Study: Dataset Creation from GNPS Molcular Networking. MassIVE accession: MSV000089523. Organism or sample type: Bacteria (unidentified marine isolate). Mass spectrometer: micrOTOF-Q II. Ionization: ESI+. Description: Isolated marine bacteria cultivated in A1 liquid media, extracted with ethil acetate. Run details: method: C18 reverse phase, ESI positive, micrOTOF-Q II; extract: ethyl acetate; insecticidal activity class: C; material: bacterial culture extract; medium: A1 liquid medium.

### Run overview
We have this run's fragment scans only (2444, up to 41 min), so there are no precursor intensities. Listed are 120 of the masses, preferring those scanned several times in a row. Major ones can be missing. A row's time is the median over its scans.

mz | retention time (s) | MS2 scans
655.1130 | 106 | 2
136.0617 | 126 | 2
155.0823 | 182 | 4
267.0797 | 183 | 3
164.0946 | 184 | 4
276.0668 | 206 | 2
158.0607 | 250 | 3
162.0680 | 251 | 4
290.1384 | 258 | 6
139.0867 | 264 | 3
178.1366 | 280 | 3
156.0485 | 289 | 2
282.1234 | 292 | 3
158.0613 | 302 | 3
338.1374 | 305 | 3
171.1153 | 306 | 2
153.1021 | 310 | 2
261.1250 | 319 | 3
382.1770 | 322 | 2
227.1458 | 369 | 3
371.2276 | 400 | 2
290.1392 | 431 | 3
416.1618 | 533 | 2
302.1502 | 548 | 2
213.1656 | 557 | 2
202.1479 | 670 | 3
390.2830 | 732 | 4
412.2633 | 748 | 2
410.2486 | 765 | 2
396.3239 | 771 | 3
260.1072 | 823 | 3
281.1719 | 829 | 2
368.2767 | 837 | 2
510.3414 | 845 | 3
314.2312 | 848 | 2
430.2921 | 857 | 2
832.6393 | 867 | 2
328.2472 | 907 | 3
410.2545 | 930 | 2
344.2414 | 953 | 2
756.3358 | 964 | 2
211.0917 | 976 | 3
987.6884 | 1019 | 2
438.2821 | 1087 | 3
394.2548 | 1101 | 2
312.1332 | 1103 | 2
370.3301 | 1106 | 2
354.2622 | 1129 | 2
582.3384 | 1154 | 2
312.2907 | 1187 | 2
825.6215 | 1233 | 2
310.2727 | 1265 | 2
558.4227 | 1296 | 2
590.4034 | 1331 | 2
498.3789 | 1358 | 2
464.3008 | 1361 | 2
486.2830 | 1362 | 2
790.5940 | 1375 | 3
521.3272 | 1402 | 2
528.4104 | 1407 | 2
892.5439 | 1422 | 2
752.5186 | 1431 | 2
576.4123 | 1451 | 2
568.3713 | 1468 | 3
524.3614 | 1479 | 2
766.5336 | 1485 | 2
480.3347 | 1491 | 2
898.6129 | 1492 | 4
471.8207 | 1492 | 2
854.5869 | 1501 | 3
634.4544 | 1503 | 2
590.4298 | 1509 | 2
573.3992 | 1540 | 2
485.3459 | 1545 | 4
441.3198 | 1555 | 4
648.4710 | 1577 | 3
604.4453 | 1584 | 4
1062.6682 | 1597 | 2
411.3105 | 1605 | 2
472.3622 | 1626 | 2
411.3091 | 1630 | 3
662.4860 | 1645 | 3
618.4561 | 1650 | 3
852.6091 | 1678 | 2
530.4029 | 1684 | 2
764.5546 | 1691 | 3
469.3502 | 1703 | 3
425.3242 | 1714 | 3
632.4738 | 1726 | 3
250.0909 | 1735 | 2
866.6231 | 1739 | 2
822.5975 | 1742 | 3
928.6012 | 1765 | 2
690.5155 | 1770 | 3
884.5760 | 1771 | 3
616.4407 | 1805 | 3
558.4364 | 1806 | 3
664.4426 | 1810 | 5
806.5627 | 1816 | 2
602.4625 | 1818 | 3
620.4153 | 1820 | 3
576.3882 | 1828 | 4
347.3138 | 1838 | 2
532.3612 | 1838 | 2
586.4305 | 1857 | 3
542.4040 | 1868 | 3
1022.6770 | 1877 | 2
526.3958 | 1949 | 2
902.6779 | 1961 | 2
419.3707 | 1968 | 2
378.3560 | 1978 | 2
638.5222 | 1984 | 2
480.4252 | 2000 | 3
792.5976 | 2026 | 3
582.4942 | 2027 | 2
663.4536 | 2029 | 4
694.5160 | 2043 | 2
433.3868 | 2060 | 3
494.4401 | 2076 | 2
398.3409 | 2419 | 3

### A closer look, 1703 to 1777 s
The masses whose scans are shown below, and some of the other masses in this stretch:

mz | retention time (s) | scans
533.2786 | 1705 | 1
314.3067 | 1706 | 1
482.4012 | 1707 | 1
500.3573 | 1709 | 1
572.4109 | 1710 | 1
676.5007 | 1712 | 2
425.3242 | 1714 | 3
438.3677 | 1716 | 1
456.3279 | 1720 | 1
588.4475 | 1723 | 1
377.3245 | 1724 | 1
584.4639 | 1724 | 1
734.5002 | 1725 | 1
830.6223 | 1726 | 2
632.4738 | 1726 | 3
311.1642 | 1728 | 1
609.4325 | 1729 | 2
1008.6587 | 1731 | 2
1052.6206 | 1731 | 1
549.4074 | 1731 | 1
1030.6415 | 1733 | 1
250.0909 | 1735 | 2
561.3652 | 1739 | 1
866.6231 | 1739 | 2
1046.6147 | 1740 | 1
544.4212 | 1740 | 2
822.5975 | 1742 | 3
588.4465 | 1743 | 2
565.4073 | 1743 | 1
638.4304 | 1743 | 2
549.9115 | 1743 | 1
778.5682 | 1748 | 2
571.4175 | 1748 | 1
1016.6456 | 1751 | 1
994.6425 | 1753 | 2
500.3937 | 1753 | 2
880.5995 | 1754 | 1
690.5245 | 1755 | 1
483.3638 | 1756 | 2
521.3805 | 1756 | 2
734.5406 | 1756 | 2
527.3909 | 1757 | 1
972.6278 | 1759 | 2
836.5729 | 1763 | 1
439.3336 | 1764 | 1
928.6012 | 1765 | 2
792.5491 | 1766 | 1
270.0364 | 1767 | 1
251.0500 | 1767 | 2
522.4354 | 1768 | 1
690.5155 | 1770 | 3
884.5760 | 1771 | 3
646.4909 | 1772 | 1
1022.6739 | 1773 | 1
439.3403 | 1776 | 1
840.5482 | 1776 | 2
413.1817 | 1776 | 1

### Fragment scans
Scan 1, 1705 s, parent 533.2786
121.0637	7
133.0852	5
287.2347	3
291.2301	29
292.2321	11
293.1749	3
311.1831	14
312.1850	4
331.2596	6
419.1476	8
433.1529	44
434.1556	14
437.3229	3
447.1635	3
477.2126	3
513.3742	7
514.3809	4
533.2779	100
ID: [M+H]+ of C35H36N2O3; probably 2-Anilino-3-methyl-6-(dibutylamino)fluoran, CCCCN(CCCC)c1ccc2c(c1)Oc1cc(C)c(Nc3ccccc3)cc1C21OC(=O)c2ccccc21 or a near isomer. (p = 0.82).
Structure candidates for C35H36N2O3 [M+H]+, most likely first:
- 41% 2-Anilino-3-methyl-6-(dibutylamino)fluoran, CCCCN(CCCC)c1ccc2c(c1)Oc1cc(C)c(Nc3ccccc3)cc1C21OC(=O)c2ccccc21
- 59% not listed
Peaks:
- 121.0637: C8H9O+
- 433.1529: C28H21N2O3+
- 447.1635: C29H23N2O3+ (loss of C6H14)
- 477.2126: C31H29N2O3+ (loss of C4H8)
- 533.2779: C35H37N2O3+ precursor

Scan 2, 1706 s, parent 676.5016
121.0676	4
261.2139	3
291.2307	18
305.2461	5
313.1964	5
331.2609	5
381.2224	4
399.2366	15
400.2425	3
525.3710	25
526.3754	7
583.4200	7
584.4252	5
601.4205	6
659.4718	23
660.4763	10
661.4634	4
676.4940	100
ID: Ion formula probably C36H70NO10+. (p = 0.73).
Peaks:
- 291.2307: C19H31O2+
- 305.2461: C20H33O2+
- 331.2609: C22H35O2+
- 583.4200: C33H59O8+
- 659.4718: C36H67O10+ (loss of NH3)
- 676.4940: C36H70NO10+ precursor

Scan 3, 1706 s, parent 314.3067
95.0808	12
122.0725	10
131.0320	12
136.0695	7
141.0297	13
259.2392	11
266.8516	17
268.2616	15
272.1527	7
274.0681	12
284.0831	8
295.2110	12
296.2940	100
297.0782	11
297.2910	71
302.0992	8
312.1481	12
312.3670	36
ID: Ion formula probably C19H40NO2+. Some main peaks are unassigned, so the spectrum may be mixed.

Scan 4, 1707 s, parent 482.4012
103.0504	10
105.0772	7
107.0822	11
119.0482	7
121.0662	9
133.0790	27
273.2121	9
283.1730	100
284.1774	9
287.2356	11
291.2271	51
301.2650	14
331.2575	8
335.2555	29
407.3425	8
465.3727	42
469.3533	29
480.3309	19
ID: Ion formula probably C25H56NO7+. This scan alone may not settle the call.

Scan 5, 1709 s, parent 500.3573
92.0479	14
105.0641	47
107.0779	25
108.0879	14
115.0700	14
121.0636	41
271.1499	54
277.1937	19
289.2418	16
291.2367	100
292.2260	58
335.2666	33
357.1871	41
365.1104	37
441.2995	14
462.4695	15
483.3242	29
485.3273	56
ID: Neutral losses: NH3 to 483.3242. Small ions: 105.0641 C3H9N2O2+.

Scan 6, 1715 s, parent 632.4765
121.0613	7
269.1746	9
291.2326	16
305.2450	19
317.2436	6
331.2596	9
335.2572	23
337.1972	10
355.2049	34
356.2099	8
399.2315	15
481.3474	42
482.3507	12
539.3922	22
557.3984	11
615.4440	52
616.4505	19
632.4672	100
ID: Ion formula probably C34H66NO9+. (p = 0.59).
Peaks:
- 269.1746: C15H25O4+
- 291.2326: C19H31O2+
- 305.2450: C20H33O2+
- 317.2436: C21H33O2+
- 331.2596: C22H35O2+
- 335.2572: C21H35O3+
- 539.3922: C31H55O7+
- 557.3984: C31H57O8+ (loss of C3H9NO)
- 615.4440: C34H63O9+ (loss of NH3)
- 632.4672: C34H66NO9+ precursor

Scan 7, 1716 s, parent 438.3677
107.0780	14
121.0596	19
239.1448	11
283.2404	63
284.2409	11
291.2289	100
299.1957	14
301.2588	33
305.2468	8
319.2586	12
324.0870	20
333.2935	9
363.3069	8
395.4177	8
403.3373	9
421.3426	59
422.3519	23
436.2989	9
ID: Candidate ion formulas, none certain: C25H48N3O3+, score 0.79. The first would be C25H47N3O3 as [M+H]+. Assuming C25H48N3O3+: fragment formulas: 421.3426 C25H45N2O3+, 319.2586 C21H35O2+, 305.2468 C20H33O2+, 291.2289 C19H31O2+, 121.0596 C3H9N2O3+.

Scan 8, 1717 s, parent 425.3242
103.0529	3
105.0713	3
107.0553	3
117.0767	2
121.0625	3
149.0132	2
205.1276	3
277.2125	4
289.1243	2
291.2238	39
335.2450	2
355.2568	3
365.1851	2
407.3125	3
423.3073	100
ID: No annotation.

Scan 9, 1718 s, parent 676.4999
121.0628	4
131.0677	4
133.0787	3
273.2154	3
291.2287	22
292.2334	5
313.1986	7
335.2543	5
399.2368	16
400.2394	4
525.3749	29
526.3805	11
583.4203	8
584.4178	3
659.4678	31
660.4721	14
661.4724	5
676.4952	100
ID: Ion formula probably C36H70NO10+. (p = 0.73).
Peaks:
- 121.0628: C8H9O+
- 291.2287: C19H31O2+
- 313.1986: C17H29O5+
- 335.2543: C21H35O3+
- 583.4203: C33H59O8+
- 659.4678: C36H67O10+ (loss of NH3)
- 676.4952: C36H70NO10+ precursor

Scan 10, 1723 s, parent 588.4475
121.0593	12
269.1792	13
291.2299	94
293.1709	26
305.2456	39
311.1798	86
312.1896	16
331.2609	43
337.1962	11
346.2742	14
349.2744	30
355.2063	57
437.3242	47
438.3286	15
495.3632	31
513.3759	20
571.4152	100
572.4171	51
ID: Ion formula probably C32H62NO8+. (p = 0.79).
Peaks:
- 291.2299: C19H31O2+
- 293.1709: C17H25O4+
- 305.2456: C20H33O2+
- 495.3632: C29H51O6+
- 513.3759: C29H53O7+ (loss of C3H9NO)
- 571.4152: C32H59O8+ (loss of NH3)
- 572.4171: C31H58NO8+ (loss of CH4)

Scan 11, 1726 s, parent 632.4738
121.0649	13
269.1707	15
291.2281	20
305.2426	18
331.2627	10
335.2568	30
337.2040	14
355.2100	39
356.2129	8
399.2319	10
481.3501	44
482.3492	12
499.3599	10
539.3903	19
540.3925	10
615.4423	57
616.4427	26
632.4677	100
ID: Ion formula probably C34H66NO9+. (p = 0.59).
Peaks:
- 121.0649: C8H9O+
- 269.1707: C15H25O4+
- 291.2281: C19H31O2+
- 305.2426: C20H33O2+
- 331.2627: C22H35O2+
- 335.2568: C21H35O3+
- 499.3599: C28H51O7+
- 539.3903: C31H55O7+
- 615.4423: C34H63O9+ (loss of NH3)
- 632.4677: C34H66NO9+ precursor

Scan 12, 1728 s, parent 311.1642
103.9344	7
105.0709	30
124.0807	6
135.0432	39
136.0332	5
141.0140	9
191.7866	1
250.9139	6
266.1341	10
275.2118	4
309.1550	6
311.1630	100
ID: Likely formula C20H22O3 ([M+H]+, ion C20H23O3+). (p = 0.74).
Structure candidates for C20H22O3 [M+H]+, most likely first:
- 36% Avobenzone, COc1ccc(C(=O)CC(=O)c2ccc(C(C)(C)C)cc2)cc1
- 64% not listed
Peaks:
- 105.0709: C8H9+
- 135.0432: C8H7O2+
- 311.1630: C20H23O3+ precursor

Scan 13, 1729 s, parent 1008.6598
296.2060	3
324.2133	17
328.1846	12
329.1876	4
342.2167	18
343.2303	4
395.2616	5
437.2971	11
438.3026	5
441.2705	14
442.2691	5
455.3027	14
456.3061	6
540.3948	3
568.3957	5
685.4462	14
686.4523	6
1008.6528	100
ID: Likely formula C51H89N7O13 ([M+H]+, ion C51H90N7O13+). (p = 0.95).
Structure candidates for C51H89N7O13 [M+H]+, most likely first:
- 9% Surfactin A, CC(C)CCCCCCCC1CC(=O)NC(CCC(=O)O)C(=O)NC(CC(C)C)C(=O)NC(CC(C)C)C(=O)NC(C(C)C)C(=O)NC(CC(=O)O)C(=O)NC(CC(C)C)C(=O)NC(CC(C)C)C(=O)O1
- 3% CCC(C)C1NC(=O)C(CC(C)C)NC(=O)C(CC(=O)O)NC(=O)C(C(C)C)NC(=O)C(CC(C)C)NC(=O)C(CC(C)C)NC(=O)C(CCC(=O)O)NC(=O)CC(CCCCCCCC(C)C)OC1=O
- 88% not listed

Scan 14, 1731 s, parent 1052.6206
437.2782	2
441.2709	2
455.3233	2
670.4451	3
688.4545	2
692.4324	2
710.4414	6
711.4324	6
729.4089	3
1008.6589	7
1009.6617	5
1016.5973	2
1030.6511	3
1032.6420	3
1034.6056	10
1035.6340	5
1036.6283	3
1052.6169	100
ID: Appears at about the same time as scan 13, and together they fit one molecule, C51H89N7O13, as [M+H]+ there and [M+2Na-H]+ here. Without that clue: Neutral losses: H2O to 1034.6056, 2 H2O to 1016.5973.

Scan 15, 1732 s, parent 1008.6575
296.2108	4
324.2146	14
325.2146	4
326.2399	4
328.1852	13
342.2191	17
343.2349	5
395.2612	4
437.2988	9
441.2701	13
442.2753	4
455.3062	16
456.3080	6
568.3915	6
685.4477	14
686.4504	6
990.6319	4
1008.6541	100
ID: Likely formula C51H89N7O13 ([M+H]+, ion C51H90N7O13+). (p = 0.96).
Structure candidates for C51H89N7O13 [M+H]+, most likely first:
- 9% Surfactin A, CC(C)CCCCCCCC1CC(=O)NC(CCC(=O)O)C(=O)NC(CC(C)C)C(=O)NC(CC(C)C)C(=O)NC(C(C)C)C(=O)NC(CC(=O)O)C(=O)NC(CC(C)C)C(=O)NC(CC(C)C)C(=O)O1
- 3% CCC(C)C1NC(=O)C(CC(C)C)NC(=O)C(CC(=O)O)NC(=O)C(C(C)C)NC(=O)C(CC(C)C)NC(=O)C(CC(C)C)NC(=O)C(CCC(=O)O)NC(=O)CC(CCCCCCCC(C)C)OC1=O
- 88% not listed
Peaks:
- 296.2108: C19H26N3+
- 1008.6541: C51H90N7O13+ precursor

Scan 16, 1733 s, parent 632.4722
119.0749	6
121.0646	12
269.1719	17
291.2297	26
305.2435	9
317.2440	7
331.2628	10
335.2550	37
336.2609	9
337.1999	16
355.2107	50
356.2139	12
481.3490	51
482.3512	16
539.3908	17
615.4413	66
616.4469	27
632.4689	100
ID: Ion formula probably C34H66NO9+. (p = 0.59).
Peaks:
- 121.0646: C8H9O+
- 269.1719: C15H25O4+
- 291.2297: C19H31O2+
- 305.2435: C20H33O2+
- 317.2440: C21H33O2+
- 331.2628: C22H35O2+
- 335.2550: C21H35O3+
- 337.1999: C19H29O5+
- 539.3908: C31H55O7+
- 615.4413: C34H63O9+ (loss of NH3)
- 632.4689: C34H66NO9+ precursor

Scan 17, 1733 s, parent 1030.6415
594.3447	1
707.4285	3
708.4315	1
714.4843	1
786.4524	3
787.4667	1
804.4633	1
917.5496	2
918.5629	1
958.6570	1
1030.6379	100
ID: Elutes with scan 13, and the two masses fit one molecule, C51H89N7O13, as [M+H]+ there and [M+Na]+ here. So this ion is probably C51H89N7NaO13+.

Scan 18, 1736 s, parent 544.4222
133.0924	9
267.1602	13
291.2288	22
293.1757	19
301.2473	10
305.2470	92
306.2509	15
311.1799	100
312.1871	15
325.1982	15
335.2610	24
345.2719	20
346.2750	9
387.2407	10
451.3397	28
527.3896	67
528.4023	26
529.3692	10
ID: Ion formula probably C30H58NO7+.

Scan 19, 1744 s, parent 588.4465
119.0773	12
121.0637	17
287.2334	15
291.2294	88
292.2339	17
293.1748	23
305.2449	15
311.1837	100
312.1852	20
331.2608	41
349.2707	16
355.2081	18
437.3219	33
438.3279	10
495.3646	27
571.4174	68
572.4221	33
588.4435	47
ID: Likely formula C32H58O8 ([M+NH4]+, ion C32H62NO8+). (p = 0.79).
Peaks:
- 121.0637: C8H9O+
- 287.2334: C20H31O+
- 291.2294: C19H31O2+
- 293.1748: C17H25O4+
- 305.2449: C20H33O2+
- 311.1837: C17H27O5+
- 495.3646: C29H51O6+
- 571.4174: C32H59O8+ (loss of NH3)
- 588.4435: C32H62NO8+ precursor

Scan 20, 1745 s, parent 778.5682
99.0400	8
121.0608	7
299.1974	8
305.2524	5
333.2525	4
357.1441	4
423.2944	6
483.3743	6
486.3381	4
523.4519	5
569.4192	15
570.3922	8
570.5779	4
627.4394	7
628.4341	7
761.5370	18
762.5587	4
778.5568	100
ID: Neutral losses: NH3 to 761.5370.

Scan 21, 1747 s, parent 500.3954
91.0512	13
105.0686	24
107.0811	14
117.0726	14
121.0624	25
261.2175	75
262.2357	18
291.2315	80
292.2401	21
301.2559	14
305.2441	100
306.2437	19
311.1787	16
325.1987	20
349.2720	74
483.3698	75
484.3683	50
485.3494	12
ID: Ion formula probably C28H54NO6+. Some main peaks are unassigned, so the spectrum may be mixed.

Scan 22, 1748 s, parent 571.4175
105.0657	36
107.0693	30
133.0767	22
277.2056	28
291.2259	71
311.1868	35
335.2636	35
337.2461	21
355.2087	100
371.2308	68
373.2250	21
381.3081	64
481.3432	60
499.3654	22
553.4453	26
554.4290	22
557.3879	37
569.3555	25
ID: Ion formula probably C32H59O8+. This ion alone may not settle the call. Some main peaks are unassigned, so the spectrum may be mixed.

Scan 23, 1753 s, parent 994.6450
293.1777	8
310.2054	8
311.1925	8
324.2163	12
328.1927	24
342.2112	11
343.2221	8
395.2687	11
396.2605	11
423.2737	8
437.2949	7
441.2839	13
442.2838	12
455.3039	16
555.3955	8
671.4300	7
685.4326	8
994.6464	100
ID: Ion formula probably C50H88N7O13+. (p = 0.58).
Structure candidates for C50H87N7O13 [M+H]+, most likely first:
- 19% CCCCCCCCCC1CC(=O)NC(CCC(=O)O)C(=O)NC(CC(C)C)C(=O)NC(CC(C)C)C(=O)NC(C(C)C)C(=O)NC(CC(=O)O)C(=O)NC(CC(C)C)C(=O)NC(CC(C)C)C(=O)O1
- 11% Lipopeptide NO, CC(C)CCCCCCC1CC(=O)NC(CCC(=O)O)C(=O)NC(CC(C)C)C(=O)NC(CC(C)C)C(=O)NC(C(C)C)C(=O)NC(CC(=O)O)C(=O)NC(CC(C)C)C(=O)NC(CC(C)C)C(=O)O1
- 6% CCC(C)CCCCCCC1CC(=O)NC(CCC(=O)O)C(=O)NC(CC(C)C)C(=O)NC(CC(C)C)C(=O)NC(C(C)C)C(=O)NC(CC(=O)O)C(=O)NC(CC(C)C)C(=O)NC(C(C)C)C(=O)O1
- 4% CC(C)CCCCCCCC1CC(=O)NC(CCC(=O)O)C(=O)NC(CC(C)C)C(=O)NC(CC(C)C)C(=O)NC(C(C)C)C(=O)NC(CC(=O)O)C(=O)NC(CC(C)C)C(=O)NC(C(C)C)C(=O)O1
- 60% not listed
Peaks:
- 310.2054: C11H28N5O5+
- 994.6464: C50H88N7O13+ precursor

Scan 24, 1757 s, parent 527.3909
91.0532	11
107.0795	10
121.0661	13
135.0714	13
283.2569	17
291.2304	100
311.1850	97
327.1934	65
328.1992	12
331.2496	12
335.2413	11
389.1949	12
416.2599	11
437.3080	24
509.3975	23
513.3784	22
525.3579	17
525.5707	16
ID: Ion formula probably C30H55O7+. This ion alone may not settle the call. (p = 0.59).
Peaks:
- 91.0532: C7H7+
- 121.0661: C8H9O+
- 291.2304: C19H31O2+
- 311.1850: C17H27O5+
- 331.2496: C18H35O5+
- 335.2413: C17H35O6+
- 513.3784: C29H53O7+ (loss of CH2)

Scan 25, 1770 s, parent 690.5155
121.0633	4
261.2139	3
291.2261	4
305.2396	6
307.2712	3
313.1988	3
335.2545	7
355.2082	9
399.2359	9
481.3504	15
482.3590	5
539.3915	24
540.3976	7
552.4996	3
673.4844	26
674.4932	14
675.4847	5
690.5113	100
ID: Ion formula probably C37H72NO10+. (p = 0.51).
Peaks:
- 121.0633: C8H9O+
- 313.1988: C17H29O5+
- 335.2545: C21H35O3+
- 552.4996: C34H66NO4+
- 673.4844: C37H69O10+ (loss of NH3)
- 690.5113: C37H72NO10+ precursor

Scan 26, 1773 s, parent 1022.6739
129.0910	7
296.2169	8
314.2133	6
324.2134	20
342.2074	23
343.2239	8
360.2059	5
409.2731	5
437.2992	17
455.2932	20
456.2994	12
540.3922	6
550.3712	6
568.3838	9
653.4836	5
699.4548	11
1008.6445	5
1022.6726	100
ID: Ion formula probably C52H92N7O13+. (p = 0.83).
Peaks:
- 129.0910: C7H13O2+
- 1008.6445: C51H90N7O13+ (loss of CH2)
- 1022.6726: C52H92N7O13+ precursor

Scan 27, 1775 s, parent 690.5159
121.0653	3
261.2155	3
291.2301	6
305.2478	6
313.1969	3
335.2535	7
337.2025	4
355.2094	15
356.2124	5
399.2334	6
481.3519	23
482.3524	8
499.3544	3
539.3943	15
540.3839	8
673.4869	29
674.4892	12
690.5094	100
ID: Ion formula probably C37H72NO10+. (p = 0.51).
Peaks:
- 121.0653: C8H9O+
- 291.2301: C19H31O2+
- 305.2478: C20H33O2+
- 335.2535: C21H35O3+
- 355.2094: C19H31O6+
- 673.4869: C37H69O10+ (loss of NH3)
- 690.5094: C37H72NO10+ precursor

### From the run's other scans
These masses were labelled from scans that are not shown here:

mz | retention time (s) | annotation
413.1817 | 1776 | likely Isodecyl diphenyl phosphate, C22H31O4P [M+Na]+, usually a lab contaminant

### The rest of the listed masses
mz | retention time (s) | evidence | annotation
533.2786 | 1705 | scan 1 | likely 2-Anilino-3-methyl-6-(dibutylamino)fluoran or an isomer, C35H36N2O3 [M+H]+, usually a lab contaminant
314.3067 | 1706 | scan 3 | tentatively C19H40NO2+ (the spectrum may be mixed)
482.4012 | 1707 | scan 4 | tentatively C25H56NO7+
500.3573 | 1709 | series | probably a PEG-type polymer or detergent, one of a series with steps of C2H4O
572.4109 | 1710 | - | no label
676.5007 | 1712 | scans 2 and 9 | tentatively C36H70NO10+, in a PEG-type series, so probably a contaminant
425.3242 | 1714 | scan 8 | no label
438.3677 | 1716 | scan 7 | no label
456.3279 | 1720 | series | probably a PEG-type polymer or detergent, one of a series with steps of C2H4O
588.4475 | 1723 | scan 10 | tentatively C32H62NO8+, in a PEG-type series, so probably a contaminant
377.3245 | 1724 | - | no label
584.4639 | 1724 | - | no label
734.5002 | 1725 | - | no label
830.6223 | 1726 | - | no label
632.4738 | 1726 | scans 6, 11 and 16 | tentatively C34H66NO9+, in a PEG-type series, so probably a contaminant
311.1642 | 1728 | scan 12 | probably C20H22O3 [M+H]+
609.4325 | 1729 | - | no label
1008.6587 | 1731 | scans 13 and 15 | probably C51H89N7O13 [M+H]+
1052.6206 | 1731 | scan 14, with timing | probably [M+2Na-H]+ of the molecule that gives 1008.6587 (C51H89N7O13)
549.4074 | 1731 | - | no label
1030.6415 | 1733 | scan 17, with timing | probably [M+Na]+ of the molecule that gives 1008.6587 (C51H89N7O13)
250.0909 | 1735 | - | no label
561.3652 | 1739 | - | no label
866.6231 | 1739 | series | probably a PEG-type polymer or detergent, one of a series with steps of C2H4O
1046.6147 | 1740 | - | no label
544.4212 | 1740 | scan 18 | tentatively C30H58NO7+, in a PEG-type series, so probably a contaminant
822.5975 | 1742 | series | probably a PEG-type polymer or detergent, one of a series with steps of C2H4O
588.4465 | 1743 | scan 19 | probably C32H58O8 [M+NH4]+, in a PEG-type series, so probably a contaminant
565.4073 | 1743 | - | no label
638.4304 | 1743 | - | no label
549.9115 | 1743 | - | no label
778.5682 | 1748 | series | probably a PEG-type polymer or detergent, one of a series with steps of C2H4O
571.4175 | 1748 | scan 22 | tentatively C32H59O8+ (the spectrum may be mixed)
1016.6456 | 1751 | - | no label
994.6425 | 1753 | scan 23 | tentatively C50H88N7O13+
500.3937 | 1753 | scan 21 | tentatively C28H54NO6+ (the spectrum may be mixed), in a PEG-type series, so probably a contaminant
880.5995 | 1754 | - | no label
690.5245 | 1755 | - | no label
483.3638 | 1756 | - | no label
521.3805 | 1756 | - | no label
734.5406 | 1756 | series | probably a PEG-type polymer or detergent, one of a series with steps of C2H4O
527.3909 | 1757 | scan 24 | tentatively C30H55O7+
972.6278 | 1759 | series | probably a PEG-type polymer or detergent, one of a series with steps of C2H4O
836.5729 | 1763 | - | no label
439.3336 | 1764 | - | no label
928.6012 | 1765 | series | probably a PEG-type polymer or detergent, one of a series with steps of C2H4O
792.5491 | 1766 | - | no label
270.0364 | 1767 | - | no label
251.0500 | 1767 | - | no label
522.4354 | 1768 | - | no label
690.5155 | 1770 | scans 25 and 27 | tentatively C37H72NO10+, in a PEG-type series, so probably a contaminant
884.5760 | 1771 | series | probably a PEG-type polymer or detergent, one of a series with steps of C2H4O
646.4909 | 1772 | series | probably a PEG-type polymer or detergent, one of a series with steps of C2H4O
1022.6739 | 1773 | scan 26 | tentatively C52H92N7O13+
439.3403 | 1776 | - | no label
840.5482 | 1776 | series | probably a PEG-type polymer or detergent, one of a series with steps of C2H4O

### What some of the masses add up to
- At 1731 s, 3 masses probably come from one molecule, C51H89N7O13: 1008.6587 [M+H]+, 1030.6415 [M+Na]+ and 1052.6206 [M+2Na-H]+.